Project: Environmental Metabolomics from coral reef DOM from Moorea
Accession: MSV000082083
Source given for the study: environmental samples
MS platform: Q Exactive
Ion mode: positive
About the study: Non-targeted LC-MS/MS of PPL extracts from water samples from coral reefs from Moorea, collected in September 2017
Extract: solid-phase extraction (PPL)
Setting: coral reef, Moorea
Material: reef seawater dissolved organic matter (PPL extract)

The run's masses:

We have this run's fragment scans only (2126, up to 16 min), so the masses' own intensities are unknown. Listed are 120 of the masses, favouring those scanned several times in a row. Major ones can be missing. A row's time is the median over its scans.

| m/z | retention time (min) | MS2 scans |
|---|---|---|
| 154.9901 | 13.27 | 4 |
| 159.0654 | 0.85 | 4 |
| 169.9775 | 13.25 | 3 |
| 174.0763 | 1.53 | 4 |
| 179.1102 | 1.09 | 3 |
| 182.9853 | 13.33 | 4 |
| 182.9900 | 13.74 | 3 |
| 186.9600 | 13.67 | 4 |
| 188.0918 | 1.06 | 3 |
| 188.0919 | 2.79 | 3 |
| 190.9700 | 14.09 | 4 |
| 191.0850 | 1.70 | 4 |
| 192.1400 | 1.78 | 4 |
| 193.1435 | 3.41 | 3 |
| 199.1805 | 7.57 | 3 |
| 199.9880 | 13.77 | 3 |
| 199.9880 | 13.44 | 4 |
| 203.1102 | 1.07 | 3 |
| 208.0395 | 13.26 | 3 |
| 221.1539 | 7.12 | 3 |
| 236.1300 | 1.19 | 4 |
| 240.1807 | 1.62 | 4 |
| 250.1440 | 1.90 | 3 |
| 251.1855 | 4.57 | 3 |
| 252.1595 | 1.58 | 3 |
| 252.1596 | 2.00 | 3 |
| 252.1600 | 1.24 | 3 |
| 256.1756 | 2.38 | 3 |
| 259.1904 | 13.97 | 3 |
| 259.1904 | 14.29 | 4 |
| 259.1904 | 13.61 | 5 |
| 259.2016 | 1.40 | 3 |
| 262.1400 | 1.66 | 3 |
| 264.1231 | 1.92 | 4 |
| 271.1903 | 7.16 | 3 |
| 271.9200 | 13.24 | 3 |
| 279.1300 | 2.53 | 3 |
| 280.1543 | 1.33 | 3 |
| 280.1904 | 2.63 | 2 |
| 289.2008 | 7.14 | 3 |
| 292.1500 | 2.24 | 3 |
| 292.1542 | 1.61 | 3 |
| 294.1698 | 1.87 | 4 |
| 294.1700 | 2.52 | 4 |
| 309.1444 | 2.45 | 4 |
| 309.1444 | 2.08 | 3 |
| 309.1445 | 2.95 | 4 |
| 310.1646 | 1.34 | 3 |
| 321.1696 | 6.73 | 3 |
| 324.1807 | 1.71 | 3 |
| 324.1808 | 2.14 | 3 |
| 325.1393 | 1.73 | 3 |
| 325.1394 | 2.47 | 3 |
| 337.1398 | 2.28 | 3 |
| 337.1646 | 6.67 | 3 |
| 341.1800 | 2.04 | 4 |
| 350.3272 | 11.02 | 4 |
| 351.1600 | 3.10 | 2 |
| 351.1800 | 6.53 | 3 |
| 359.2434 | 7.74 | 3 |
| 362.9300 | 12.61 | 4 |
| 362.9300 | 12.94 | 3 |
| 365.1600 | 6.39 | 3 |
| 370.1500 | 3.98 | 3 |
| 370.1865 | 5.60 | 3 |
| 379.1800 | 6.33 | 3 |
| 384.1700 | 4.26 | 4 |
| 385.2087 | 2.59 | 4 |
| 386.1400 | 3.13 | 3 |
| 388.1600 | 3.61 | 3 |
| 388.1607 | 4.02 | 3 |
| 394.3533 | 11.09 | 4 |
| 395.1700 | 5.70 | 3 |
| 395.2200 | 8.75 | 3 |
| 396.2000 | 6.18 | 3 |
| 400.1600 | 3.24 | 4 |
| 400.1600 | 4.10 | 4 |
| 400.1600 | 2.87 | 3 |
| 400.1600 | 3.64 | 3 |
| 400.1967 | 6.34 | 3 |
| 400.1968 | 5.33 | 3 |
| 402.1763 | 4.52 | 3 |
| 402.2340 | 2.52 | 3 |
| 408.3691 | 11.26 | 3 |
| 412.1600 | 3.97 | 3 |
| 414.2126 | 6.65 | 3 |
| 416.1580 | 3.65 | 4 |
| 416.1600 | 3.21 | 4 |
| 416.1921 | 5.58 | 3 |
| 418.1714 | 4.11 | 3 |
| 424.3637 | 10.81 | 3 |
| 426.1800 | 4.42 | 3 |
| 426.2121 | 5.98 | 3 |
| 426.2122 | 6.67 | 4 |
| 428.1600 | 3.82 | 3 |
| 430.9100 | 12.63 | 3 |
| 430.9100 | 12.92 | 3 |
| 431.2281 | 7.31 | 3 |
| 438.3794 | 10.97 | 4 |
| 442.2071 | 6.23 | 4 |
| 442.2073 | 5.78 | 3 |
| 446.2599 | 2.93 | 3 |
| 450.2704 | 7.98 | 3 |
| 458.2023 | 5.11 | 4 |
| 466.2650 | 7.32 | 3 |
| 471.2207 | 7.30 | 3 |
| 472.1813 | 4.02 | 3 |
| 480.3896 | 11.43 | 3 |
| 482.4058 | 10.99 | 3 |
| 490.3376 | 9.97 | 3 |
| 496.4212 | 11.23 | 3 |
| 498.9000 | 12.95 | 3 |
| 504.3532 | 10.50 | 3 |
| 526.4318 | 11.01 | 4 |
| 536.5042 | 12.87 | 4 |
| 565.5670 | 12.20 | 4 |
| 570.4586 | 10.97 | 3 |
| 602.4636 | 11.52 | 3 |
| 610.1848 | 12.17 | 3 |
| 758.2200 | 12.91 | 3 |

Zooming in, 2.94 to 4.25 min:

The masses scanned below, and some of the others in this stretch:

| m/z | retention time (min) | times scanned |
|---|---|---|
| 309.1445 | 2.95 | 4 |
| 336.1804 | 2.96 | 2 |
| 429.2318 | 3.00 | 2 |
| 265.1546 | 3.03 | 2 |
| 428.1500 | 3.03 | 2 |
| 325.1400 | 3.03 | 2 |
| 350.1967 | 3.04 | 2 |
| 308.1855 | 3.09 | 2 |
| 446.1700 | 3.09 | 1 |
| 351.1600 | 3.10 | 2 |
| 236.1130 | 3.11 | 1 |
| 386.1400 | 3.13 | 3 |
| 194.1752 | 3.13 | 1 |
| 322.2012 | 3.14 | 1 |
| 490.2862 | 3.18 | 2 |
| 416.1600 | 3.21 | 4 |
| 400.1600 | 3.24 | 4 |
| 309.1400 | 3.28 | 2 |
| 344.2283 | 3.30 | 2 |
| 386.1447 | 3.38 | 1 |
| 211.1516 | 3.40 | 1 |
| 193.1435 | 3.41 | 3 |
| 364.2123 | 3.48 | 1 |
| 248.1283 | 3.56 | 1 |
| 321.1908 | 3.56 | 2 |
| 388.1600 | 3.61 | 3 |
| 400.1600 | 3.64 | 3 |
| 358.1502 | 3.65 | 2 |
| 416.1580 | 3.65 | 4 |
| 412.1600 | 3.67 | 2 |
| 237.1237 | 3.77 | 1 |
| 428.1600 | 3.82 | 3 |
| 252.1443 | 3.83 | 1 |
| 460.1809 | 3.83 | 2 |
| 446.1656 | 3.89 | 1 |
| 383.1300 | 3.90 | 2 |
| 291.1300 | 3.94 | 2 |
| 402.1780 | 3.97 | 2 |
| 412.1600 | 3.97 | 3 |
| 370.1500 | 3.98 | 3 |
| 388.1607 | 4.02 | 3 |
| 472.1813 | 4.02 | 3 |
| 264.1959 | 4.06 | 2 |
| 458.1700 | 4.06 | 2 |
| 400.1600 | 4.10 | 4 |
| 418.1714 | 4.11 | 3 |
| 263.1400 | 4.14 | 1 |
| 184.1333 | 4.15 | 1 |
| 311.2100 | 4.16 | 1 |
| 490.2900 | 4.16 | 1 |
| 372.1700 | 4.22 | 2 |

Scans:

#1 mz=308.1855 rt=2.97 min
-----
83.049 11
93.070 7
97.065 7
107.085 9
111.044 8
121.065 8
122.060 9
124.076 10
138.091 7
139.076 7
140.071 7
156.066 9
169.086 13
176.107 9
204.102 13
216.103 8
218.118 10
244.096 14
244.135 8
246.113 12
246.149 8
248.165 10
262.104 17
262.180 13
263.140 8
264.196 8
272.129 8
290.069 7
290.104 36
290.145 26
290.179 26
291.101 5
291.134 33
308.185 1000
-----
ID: Best ion formula, uncertain: C17H26NO4+. This scan alone may not settle the call.

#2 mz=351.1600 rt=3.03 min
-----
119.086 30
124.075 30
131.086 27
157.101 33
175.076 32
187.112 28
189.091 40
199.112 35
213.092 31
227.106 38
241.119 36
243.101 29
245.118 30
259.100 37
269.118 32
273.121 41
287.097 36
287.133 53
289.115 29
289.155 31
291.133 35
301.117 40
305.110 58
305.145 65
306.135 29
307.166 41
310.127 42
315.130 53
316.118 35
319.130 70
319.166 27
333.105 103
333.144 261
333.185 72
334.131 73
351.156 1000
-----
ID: Reads as calcium adduct ion (CaC16H27N2O4+).

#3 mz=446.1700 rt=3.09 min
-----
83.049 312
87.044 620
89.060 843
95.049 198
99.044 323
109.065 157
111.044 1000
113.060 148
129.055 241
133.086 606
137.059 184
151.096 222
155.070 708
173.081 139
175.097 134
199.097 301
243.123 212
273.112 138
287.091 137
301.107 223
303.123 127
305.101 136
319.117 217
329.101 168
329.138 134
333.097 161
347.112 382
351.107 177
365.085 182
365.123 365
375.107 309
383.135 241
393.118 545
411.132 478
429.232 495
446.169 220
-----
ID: Losses from the precursor: H2O + NH3 to 411.132. Small ions: 155.070 C8H11O3+, 151.096 C6H15O4+, 133.086 C6H13O3+, 129.055 C6H9O3+, 113.060 C6H9O2+, 111.044 C6H7O2+, 109.065 C7H9O+, 99.044 C5H7O2+, 95.049 C6H7O+, 89.060 C4H9O2+, 87.044 C4H7O2+, 83.049 C5H7O+.

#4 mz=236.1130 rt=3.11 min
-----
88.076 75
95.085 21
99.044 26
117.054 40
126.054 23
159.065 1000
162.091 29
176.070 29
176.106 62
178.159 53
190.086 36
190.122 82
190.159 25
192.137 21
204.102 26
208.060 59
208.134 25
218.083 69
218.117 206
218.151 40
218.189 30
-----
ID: Likely triacetin, CC(=O)OCC(COC(C)=O)OC(C)=O (C9H14O6, [M+NH4]+).
Ranked candidates for C9H14O6 [M+NH4]+: triacetin, CC(=O)OCC(COC(C)=O)OC(C)=O, p=0.79 | 1,1-diacetyloxypropan-2-yl acetate, CC(=O)OC(C)C(OC(C)=O)OC(C)=O, p=0.04 | not listed, p=0.17
Fragment ions: 159.065 C7H11O4+ (C2H7NO2 lost) | 117.054 C5H9O3+

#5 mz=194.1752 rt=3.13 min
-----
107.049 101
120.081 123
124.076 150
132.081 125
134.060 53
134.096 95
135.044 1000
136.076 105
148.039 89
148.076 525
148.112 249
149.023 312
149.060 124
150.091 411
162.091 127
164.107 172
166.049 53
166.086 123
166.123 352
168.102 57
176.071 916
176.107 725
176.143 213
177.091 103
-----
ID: Unassigned.

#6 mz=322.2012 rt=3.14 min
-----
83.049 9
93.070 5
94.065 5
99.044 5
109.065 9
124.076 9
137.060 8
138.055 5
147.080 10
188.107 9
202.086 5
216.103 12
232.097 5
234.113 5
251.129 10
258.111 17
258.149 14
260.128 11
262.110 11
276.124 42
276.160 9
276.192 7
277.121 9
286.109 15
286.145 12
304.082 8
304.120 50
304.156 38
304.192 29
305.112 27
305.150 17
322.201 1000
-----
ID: Best ion formula, uncertain: C18H28NO4+.

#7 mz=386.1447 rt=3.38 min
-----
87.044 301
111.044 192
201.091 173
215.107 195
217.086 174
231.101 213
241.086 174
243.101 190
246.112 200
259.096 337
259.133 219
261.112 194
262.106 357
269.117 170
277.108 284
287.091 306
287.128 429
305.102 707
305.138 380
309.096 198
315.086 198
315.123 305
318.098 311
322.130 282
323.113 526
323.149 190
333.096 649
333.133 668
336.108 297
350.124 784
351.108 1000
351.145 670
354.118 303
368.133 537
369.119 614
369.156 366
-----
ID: Ion formula C17H24NO9+; adduct and structure open.
Fragment ions: 369.119 C17H21O9+ (NH3 lost) | 354.118 C16H20NO8+ (CH4O lost) | 351.108 C17H19O8+ (H2O + NH3 lost) | 350.124 C17H20NO7+ (2 H2O lost) | 336.108 C16H18NO7+ | 333.096 C17H17O7+ (2 H2O + NH3 lost) | 323.113 C16H19O7+ (CH5NO2 lost) | 322.130 C16H20NO6+ (CH2O2 + H2O lost) | 318.098 C16H16NO6+ | 315.086 C17H15O6+ | 309.096 C15H17O7+ (C2H7NO2 lost) | 305.102 C16H17O6+ | 287.091 C16H15O5+ | 277.108 C15H17O5+ | 261.112 C15H17O4+ | 259.133 C16H19O3+ | 259.096 C15H15O4+ | 246.112 C14H16NO3+ | 243.101 C15H15O3+ | 241.086 C15H13O3+ | 231.101 C14H15O3+ | 217.086 C13H13O3+ | 215.107 C14H15O2+ | 201.091 C13H13O2+ | 111.044 C6H7O2+ | 87.044 C4H7O2+

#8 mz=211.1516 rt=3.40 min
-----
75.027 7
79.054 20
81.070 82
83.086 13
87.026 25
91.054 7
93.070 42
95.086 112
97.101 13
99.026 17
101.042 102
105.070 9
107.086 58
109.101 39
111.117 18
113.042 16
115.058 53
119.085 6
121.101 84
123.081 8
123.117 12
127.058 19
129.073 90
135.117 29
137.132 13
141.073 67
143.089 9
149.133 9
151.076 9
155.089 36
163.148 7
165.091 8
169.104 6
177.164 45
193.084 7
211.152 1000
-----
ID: Ion formula C13H23S+; adduct and structure open.
Fragment ions: 211.152 C13H23S+ (precursor) | 177.164 C13H21+ (H2S lost) | 169.104 C10H17S+ (C3H6 lost) | 163.148 C12H19+ (CH4S lost) | 155.089 C9H15S+ (C4H8 lost) | 149.133 C11H17+ (C2H6S lost) | 143.089 C8H15S+ (C5H8 lost) | 141.073 C8H13S+ (C5H10 lost) | 137.132 C10H17+ (C3H6S lost) | 135.117 C10H15+ (C3H8S lost) | 129.073 C7H13S+ (C6H10 lost) | 127.058 C7H11S+ (C6H12 lost) | 123.117 C9H15+ (C4H8S lost) | 121.101 C9H13+ (C4H10S lost) | 119.085 C9H11+ | 115.058 C6H11S+ (C7H12 lost) | 113.042 C6H9S+ (C7H14 lost) | 111.117 C8H15+ | 109.101 C8H13+ | 107.086 C8H11+ | 105.070 C8H9+ | 101.042 C5H9S+ | 99.026 C5H7S+ | 97.101 C7H13+ | 95.086 C7H11+ | 93.070 C7H9+ | 91.054 C7H7+ | 87.026 C4H7S+ | 83.086 C6H11+ | 81.070 C6H9+ | 79.054 C6H7+ | 75.027 C3H7S+

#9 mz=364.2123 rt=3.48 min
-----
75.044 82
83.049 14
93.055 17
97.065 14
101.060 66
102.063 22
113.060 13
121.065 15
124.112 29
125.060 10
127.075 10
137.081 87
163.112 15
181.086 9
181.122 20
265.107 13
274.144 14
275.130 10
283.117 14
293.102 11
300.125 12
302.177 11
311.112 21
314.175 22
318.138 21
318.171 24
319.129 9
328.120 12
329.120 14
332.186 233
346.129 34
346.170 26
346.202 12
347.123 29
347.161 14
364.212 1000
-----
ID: Best ion formula, uncertain: C20H30NO5+.
Fragment ions: 364.212 C20H30NO5+ (precursor) | 346.202 C20H28NO4+ (H2O lost) | 332.186 C19H26NO4+ (CH4O lost) | 318.171 C18H24NO4+ (C2H6O lost) | 314.175 C19H24NO3+ | 274.144 C16H20NO3+ (C4H10O2 lost) | 265.107 C14H17O5+ (C6H13N lost) | 181.122 C11H17O2+ | 163.112 C11H15O+ | 137.081 C5H13O4+ | 127.075 C7H11O2+ | 125.060 C7H9O2+ | 124.112 C8H14N+ | 121.065 C8H9O+ | 113.060 C6H9O2+ | 101.060 C5H9O2+ | 97.065 C6H9O+ | 93.055 C3H9O3+ | 83.049 C5H7O+ | 75.044 C3H7O2+

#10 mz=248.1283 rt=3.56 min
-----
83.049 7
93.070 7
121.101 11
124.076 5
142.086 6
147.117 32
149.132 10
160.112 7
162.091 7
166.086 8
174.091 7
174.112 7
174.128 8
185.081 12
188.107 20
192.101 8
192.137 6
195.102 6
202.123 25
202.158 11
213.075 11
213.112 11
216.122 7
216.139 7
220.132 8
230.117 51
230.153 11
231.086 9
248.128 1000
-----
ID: Ion formula C14H18NO3+; adduct and structure open.
Fragment ions: 248.128 C14H18NO3+ (precursor) | 230.117 C14H16NO2+ (H2O lost) | 220.132 C13H18NO2+ (CO lost) | 202.123 C13H16NO+ (CH2O2 lost) | 195.102 C11H15O3+ (C3H3N lost) | 192.101 C11H14NO2+ (C3H4O lost) | 188.107 C12H14NO+ (C2H4O2 lost) | 174.128 C12H16N+ (C2H2O3 lost) | 174.091 C11H12NO+ (C3H6O2 lost) | 166.086 C9H12NO2+ (C5H6O lost) | 162.091 C10H12NO+ (C4H6O2 lost) | 160.112 C11H14N+ (C3H4O3 lost) | 149.132 C11H17+ (C3HNO3 lost) | 147.117 C11H15+ | 142.086 C7H12NO2+ | 124.076 C7H10NO+ | 121.101 C9H13+ | 93.070 C7H9+ | 83.049 C5H7O+

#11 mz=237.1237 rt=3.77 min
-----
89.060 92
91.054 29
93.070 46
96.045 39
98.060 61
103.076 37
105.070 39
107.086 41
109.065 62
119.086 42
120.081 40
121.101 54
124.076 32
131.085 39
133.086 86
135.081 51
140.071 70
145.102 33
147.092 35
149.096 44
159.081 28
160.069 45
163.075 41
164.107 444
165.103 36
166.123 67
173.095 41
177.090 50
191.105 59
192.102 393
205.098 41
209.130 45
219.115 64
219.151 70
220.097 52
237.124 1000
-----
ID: Ion formula C12H17N2O3+; adduct and structure open.
Fragment ions: 237.124 C12H17N2O3+ (precursor) | 220.097 C12H14NO3+ (NH3 lost) | 205.098 C11H13N2O2+ (CH4O lost) | 192.102 C11H14NO2+ (CH3NO lost) | 177.090 C11H13O2+ (CH4N2O lost) | 166.123 C10H16NO+ (C2HNO2 lost) | 165.103 C9H13N2O+ (C3H4O2 lost) | 164.107 C10H14NO+ (C2H3NO2 lost) | 163.075 C10H11O2+ (C2H6N2O lost) | 159.081 C11H11O+ (CH6N2O2 lost) | 149.096 C10H13O+ (C2H4N2O2 lost) | 147.092 C9H11N2+ (C3H6O3 lost) | 145.102 C11H13+ (CH4N2O3 lost) | 140.071 C7H10NO2+ (C5H7NO lost) | 135.081 C9H11O+ | 131.085 C10H11+ | 124.076 C7H10NO+ | 121.101 C9H13+ | 120.081 C8H10N+ | 119.086 C9H11+ | 109.065 C7H9O+ | 107.086 C8H11+ | 105.070 C8H9+ | 103.076 C5H11O2+ | 98.060 C5H8NO+ | 96.045 C5H6NO+ | 93.070 C7H9+ | 91.054 C7H7+

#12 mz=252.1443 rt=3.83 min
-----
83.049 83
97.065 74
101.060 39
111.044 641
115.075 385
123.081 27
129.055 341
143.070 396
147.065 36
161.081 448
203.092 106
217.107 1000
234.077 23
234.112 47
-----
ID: Ion formula C10H22NO6+; adduct and structure open.
Fragment ions: 217.107 C10H17O5+ (H2O + NH3 lost) | 203.092 C9H15O5+ | 161.081 C7H13O4+ (C3H9NO2 lost) | 143.070 C7H11O3+ | 129.055 C6H9O3+ | 115.075 C6H11O2+ | 111.044 C6H7O2+ | 97.065 C6H9O+ | 83.049 C5H7O+

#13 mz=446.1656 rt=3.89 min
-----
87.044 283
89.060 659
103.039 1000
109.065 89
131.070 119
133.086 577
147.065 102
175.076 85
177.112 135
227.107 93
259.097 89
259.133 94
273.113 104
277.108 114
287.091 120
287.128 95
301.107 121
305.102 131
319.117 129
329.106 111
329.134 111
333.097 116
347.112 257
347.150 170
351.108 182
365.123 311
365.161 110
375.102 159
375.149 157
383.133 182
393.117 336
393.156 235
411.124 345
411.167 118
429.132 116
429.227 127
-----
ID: Ion C19H28NO11+, likely [M+NH4]+ of C19H24O11; structure open.
Fragment ions: 393.117 C19H21O9+ (2 H2O + NH3 lost) | 383.133 C18H23O9+ (CH5NO2 lost) | 365.123 C18H21O8+ | 351.108 C17H19O8+ | 347.112 C18H19O7+ | 333.097 C17H17O7+ | 319.117 C17H19O6+ | 305.102 C16H17O6+ | 301.107 C17H17O5+ | 287.128 C17H19O4+ | 287.091 C16H15O5+ | 277.108 C15H17O5+ | 273.113 C16H17O4+ | 259.133 C16H19O3+ | 227.107 C15H15O2+ | 177.112 C8H17O4+ | 175.076 C11H11O2+ | 147.065 C6H11O4+ | 133.086 C6H13O3+ | 131.070 C6H11O3+ | 109.065 C7H9O+ | 103.039 C4H7O3+ | 89.060 C4H9O2+ | 87.044 C4H7O2+

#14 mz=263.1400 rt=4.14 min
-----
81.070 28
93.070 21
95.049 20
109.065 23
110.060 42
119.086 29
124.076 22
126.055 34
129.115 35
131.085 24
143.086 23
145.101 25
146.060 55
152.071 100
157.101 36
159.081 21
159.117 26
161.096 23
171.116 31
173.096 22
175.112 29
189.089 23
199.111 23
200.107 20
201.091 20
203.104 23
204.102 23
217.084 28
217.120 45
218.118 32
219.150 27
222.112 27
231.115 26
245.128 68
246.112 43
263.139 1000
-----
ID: Best ion formula, uncertain: C14H19N2O3+.
Fragment ions: 263.139 C14H19N2O3+ (precursor) | 246.112 C14H16NO3+ (NH3 lost) | 245.128 C14H17N2O2+ (H2O lost) | 222.112 C12H16NO3+ (C2H3N lost) | 219.150 C13H19N2O+ (CO2 lost) | 218.118 C13H16NO2+ (CH3NO lost) | 204.102 C12H14NO2+ (C2H5NO lost) | 201.091 C13H13O2+ (CH6N2O lost) | 200.107 C13H14NO+ (CH5NO2 lost) | 175.112 C12H15O+ (C2H4N2O2 lost) | 173.096 C12H13O+ (C2H6N2O2 lost) | 171.116 C13H15+ (CH4N2O3 lost) | 161.096 C11H13O+ | 159.117 C12H15+ | 159.081 C11H11O+ | 157.101 C12H13+ | 152.071 C8H10NO2+ | 146.060 C9H8NO+ | 145.101 C11H13+ | 143.086 C11H11+ | 131.085 C10H11+ | 126.055 C6H8NO2+ | 124.076 C7H10NO+ | 119.086 C9H11+ | 110.060 C6H8NO+ | 109.065 C7H9O+ | 95.049 C6H7O+ | 93.070 C7H9+ | 81.070 C6H9+

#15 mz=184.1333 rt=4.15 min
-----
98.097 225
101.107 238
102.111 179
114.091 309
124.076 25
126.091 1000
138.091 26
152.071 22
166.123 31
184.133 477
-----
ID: Ion formula C10H18NO2+; adduct and structure open.
Fragment ions: 184.133 C10H18NO2+ (precursor) | 126.091 C7H12NO+ (C3H6O lost) | 114.091 C6H12NO+ (C4H6O lost) | 98.097 C6H12N+ (C4H6O2 lost)

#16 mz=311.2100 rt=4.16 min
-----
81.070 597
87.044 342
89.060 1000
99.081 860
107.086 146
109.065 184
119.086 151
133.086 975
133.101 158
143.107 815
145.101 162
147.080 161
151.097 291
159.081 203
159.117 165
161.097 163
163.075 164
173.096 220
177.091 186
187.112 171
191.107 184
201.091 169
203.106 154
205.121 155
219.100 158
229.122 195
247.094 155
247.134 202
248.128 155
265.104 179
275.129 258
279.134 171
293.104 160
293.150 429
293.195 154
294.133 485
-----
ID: Small ions: 159.117 C12H15+, 145.101 C11H13+, 133.101 C10H13+, 133.086 C6H13O3+, 119.086 C9H11+, 109.065 C7H9O+, 107.086 C8H11+, 99.081 C6H11O+, 89.060 C4H9O2+, 87.044 C4H7O2+, 81.070 C6H9+.

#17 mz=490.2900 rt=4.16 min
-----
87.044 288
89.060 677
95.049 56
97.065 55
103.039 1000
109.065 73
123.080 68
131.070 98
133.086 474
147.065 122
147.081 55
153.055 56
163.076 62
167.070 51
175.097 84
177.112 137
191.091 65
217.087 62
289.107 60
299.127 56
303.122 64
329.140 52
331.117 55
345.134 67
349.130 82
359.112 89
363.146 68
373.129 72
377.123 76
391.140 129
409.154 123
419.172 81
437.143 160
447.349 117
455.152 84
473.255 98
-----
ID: Small ions: 153.055 C8H9O3+, 147.065 C6H11O4+, 133.086 C6H13O3+, 131.070 C6H11O3+, 123.080 C8H11O+, 109.065 C7H9O+, 103.039 C4H7O3+, 97.065 C6H9O+, 95.049 C6H7O+, 89.060 C4H9O2+, 87.044 C4H7O2+. Candidate ion formulas, none certain: C22H46NNaO7P+, score 0.19.

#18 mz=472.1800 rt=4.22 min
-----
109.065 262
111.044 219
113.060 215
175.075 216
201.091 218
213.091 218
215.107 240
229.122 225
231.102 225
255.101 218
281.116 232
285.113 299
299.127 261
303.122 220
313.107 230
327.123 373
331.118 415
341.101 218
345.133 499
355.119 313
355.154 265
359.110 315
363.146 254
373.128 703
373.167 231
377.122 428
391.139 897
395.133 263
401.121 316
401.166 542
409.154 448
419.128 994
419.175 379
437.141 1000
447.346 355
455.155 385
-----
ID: Ion C21H30NO11+, likely [M+NH4]+ of C21H26O11; structure open.
Fragment ions: 455.155 C21H27O11+ (NH3 lost) | 395.133 C19H23O9+ (C2H7NO2 lost) | 391.139 C20H23O8+ | 373.128 C20H21O7+ | 355.119 C20H19O6+ | 345.133 C19H21O6+ | 341.101 C19H17O6+ | 331.118 C18H19O6+ | 327.123 C19H19O5+ | 313.107 C18H17O5+ | 303.122 C17H19O5+ | 299.127 C18H19O4+ | 281.116 C18H17O3+ | 255.101 C16H15O3+ | 231.102 C14H15O3+ | 229.122 C15H17O2+ | 215.107 C14H15O2+ | 213.091 C14H13O2+ | 201.091 C13H13O2+ | 175.075 C11H11O2+ | 113.060 C6H9O2+ | 111.044 C6H7O2+ | 109.065 C7H9O+

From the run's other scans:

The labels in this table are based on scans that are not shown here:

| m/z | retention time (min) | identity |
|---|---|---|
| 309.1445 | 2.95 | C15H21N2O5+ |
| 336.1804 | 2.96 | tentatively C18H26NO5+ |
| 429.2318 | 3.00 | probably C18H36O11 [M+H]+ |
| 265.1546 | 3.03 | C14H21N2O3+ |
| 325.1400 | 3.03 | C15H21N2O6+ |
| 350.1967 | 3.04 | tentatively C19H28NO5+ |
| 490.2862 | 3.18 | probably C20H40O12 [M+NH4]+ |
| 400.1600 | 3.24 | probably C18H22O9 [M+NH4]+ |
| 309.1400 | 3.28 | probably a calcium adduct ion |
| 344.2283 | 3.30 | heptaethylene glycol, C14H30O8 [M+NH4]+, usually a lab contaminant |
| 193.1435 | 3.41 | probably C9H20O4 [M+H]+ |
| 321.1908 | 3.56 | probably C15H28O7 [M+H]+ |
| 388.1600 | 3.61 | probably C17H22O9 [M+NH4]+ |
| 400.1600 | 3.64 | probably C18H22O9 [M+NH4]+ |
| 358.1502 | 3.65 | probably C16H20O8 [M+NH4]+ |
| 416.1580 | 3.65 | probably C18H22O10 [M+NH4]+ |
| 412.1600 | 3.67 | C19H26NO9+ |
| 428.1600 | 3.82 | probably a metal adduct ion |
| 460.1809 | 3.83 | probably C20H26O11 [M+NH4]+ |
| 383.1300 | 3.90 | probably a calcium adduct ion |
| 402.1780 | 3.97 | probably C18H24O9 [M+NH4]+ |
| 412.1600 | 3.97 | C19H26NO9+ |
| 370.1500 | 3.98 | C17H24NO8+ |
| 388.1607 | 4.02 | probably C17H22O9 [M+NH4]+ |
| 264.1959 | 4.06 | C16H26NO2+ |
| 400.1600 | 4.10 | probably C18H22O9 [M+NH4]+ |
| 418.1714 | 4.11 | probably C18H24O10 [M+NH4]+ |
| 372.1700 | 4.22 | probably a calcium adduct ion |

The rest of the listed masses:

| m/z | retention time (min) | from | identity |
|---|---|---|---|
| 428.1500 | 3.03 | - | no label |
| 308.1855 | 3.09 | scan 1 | tentatively C17H26NO4+ |
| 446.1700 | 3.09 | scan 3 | no label |
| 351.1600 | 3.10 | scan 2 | probably a calcium adduct ion |
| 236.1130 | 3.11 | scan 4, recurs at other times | likely triacetin, C9H14O6 [M+NH4]+ (perhaps background, or a peak's tail) |
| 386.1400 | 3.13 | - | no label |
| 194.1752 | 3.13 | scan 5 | no label |
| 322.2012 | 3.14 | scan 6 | tentatively C18H28NO4+ |
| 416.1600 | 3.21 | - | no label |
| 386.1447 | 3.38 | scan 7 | C17H24NO9+ |
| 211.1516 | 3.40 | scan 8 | C13H23S+ |
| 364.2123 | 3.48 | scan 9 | tentatively C20H30NO5+ |
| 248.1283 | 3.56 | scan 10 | C14H18NO3+ |
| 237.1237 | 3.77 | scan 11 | C12H17N2O3+ |
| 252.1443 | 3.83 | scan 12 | C10H22NO6+ |
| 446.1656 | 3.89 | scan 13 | probably C19H24O11 [M+NH4]+ |
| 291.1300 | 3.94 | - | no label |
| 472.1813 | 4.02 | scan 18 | probably C21H26O11 [M+NH4]+ |
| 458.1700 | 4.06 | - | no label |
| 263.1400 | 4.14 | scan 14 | tentatively C14H19N2O3+ |
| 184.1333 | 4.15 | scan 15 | C10H18NO2+ |
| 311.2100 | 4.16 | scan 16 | no label |
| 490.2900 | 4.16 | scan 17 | no label |